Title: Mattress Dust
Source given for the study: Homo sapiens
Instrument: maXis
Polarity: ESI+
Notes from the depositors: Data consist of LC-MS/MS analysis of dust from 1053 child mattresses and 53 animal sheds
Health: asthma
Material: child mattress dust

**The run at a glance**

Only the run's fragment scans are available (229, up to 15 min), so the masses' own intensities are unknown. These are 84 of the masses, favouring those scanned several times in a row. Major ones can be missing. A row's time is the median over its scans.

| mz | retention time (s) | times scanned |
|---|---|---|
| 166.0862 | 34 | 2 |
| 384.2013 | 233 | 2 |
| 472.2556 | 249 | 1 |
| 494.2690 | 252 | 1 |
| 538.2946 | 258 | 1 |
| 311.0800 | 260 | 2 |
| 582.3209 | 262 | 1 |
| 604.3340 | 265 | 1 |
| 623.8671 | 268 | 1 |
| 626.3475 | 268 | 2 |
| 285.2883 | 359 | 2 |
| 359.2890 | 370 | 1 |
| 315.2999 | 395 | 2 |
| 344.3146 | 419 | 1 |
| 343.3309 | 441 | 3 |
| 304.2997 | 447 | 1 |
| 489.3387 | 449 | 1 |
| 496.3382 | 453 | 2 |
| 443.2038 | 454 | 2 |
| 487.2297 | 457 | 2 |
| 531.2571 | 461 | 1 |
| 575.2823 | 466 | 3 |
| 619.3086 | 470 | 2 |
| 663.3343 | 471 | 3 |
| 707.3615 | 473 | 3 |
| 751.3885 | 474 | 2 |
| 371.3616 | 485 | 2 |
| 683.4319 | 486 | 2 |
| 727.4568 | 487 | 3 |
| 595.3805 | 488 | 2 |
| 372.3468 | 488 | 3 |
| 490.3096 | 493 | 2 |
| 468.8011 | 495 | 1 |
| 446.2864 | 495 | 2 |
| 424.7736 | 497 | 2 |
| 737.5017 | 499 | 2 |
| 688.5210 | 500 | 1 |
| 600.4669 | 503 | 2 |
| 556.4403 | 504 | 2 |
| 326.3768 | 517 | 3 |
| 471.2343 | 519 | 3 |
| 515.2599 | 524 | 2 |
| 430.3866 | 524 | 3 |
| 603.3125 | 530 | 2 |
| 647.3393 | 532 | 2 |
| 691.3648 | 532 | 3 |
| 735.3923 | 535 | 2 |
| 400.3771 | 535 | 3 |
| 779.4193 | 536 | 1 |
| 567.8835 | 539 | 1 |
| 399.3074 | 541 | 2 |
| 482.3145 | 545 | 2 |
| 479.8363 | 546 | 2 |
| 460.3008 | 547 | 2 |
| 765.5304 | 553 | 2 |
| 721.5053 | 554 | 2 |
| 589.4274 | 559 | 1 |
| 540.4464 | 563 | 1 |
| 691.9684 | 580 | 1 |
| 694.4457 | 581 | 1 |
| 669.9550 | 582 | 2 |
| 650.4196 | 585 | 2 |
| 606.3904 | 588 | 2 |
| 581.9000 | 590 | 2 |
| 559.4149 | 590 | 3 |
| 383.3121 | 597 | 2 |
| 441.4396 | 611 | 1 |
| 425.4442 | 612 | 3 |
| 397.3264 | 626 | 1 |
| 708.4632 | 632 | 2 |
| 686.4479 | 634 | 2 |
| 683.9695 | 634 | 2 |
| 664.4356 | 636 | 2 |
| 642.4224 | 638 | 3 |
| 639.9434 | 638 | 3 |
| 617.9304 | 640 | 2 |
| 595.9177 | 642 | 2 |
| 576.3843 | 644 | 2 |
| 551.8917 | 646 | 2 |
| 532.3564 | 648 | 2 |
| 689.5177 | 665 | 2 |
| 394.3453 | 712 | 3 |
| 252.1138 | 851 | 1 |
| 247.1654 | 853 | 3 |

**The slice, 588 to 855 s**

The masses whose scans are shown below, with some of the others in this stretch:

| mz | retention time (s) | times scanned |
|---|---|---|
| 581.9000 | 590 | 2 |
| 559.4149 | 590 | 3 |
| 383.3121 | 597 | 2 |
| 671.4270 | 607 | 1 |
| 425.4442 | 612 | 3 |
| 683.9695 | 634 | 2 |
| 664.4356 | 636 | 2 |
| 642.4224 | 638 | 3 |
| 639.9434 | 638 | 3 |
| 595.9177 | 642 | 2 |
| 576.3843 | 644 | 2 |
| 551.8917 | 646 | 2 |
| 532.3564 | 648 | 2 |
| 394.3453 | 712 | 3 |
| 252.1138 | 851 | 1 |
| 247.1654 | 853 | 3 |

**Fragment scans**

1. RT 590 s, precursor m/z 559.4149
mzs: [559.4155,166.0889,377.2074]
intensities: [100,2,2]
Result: Best ion formula, uncertain: C29H60NaO8+. A better scan would help confirm this.

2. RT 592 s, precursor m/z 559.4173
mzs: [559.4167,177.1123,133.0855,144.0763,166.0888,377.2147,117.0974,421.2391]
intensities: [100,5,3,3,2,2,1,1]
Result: Likely formula C29H60O8 ([M+Na]+, ion C29H60NaO8+). Confidence 0.72. Class: Organooxygen compounds.
Chance of each structure for C29H60O8 [M+Na]+:
0.36 CCCCCCCCCCCCCOCCOCCOCCOCCOCCOCCOCCOCC
0.15 CCCCCCCCCCCCCCCOCCOCCOCCOCCOCCOCCOCCO
0.04 CCCCCCCCCCCCOCCOCCOCCOCCOCCCCCOCCOCCO
0.45 other
Fragment ions:
559.4167 = C29H60NaO8+ precursor
377.2147 = C16H34NaO8+ (C13H26 lost)

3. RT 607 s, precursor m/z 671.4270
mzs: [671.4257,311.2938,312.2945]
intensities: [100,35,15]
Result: Best ion formula, uncertain: C36H65KNaO7+. This ion alone may not settle the call. Confidence 0.58.
Fragment ions:
671.4257 = C36H65KNaO7+ precursor
311.2938 = C20H39O2+

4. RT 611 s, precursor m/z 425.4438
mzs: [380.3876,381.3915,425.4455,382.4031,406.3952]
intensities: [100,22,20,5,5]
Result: Tentatively N-[3-(dimethylamino)propyl]docosanamide, CCCCCCCCCCCCCCCCCCCCCC(=O)NCCCN(C)C or a related isomer (C27H56N2O, [M+H]+). Confidence 0.61. Class: Fatty Acyls.
Fragment ions:
425.4455 = C27H57N2O+ precursor
382.4031 = C25H52NO+ (C2H5N lost)
380.3876 = C25H50NO+ (C2H7N lost)

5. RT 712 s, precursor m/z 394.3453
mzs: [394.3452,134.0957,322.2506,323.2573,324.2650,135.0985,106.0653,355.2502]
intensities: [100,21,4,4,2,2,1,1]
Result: Likely DODPA, CC(C)(C)CC(C)(C)c1ccc(Nc2ccc(C(C)(C)CC(C)(C)C)cc2)cc1 (C28H43N, [M+H]+). Confidence 0.71. Class: Benzene and substituted derivatives.
Chance of each structure for C28H43N [M+H]+:
0.71 DODPA, CC(C)(C)CC(C)(C)c1ccc(Nc2ccc(C(C)(C)CC(C)(C)C)cc2)cc1
0.12 CCCCCC(C)(C)c1ccc(Nc2ccc(C(C)(C)CCCCC)cc2)cc1
0.04 CCC(C)(C)C(C)(C)c1ccc(Nc2ccc(C(C)(C)C(C)(C)CC)cc2)cc1
0.13 other
Fragment ions:
394.3452 = C28H44N+ precursor
324.2650 = C23H34N+ (*C(C)(C)c1ccc(Nc2ccc(C(C)(C)CC(C)(C)C)cc2)cc1)
322.2506 = C23H32N+ (*C(C)(C)c1ccc(Nc2ccc(C(C)(C)CC(C)(C)C)cc2)cc1)
134.0957 = C9H12N+

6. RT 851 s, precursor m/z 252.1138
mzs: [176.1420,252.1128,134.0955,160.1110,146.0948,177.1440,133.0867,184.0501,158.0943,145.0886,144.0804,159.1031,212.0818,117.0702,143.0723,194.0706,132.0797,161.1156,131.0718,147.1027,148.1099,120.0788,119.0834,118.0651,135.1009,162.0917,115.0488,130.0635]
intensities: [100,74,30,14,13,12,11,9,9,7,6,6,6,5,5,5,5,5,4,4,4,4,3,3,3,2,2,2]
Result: Formula candidates: C14H19ClNO+, score 0.23.

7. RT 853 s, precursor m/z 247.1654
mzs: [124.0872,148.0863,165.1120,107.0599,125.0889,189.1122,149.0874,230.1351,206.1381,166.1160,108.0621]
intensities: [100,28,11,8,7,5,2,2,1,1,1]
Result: Best ion formula, uncertain: C12H19N6+. Confidence 0.74.
Fragment ions:
189.1122 = C10H13N4+ (C2H6N2 lost)
165.1120 = C8H13N4+ (C4H6N2 lost)
148.0863 = C8H10N3+ (C4H9N3 lost)
124.0872 = C6H10N3+ (C6H9N3 lost)
107.0599 = C6H7N2+ (C6H12N4 lost)

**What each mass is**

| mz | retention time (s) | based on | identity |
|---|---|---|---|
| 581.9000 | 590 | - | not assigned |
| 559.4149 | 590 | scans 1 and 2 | probably C29H60O8 [M+Na]+ |
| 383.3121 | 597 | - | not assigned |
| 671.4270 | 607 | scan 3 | tentatively C36H65KNaO7+ |
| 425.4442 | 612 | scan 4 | tentatively N-[3-(dimethylamino)propyl]docosanamide or an isomer, C27H56N2O [M+H]+, usually a lab contaminant |
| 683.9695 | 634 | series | probably a PEG-type polymer or detergent, in a series 44.026 Da apart in neutral mass |
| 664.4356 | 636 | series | probably a PEG-type polymer or detergent, in a series 44.026 Da apart in neutral mass |
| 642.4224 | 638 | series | probably a PEG-type polymer or detergent, in a series 44.026 Da apart in neutral mass |
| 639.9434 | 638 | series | probably a PEG-type polymer or detergent, in a series 44.026 Da apart in neutral mass |
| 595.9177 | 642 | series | probably a PEG-type polymer or detergent, in a series 44.026 Da apart in neutral mass |
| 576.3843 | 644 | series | probably a PEG-type polymer or detergent, in a series 44.026 Da apart in neutral mass |
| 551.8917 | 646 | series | probably a PEG-type polymer or detergent, in a series 44.026 Da apart in neutral mass |
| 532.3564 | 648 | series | probably a PEG-type polymer or detergent, in a series 44.026 Da apart in neutral mass |
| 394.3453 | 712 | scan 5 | likely DODPA, C28H43N [M+H]+, usually a lab contaminant |
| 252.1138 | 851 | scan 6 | not assigned |
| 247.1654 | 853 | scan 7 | tentatively C12H19N6+ |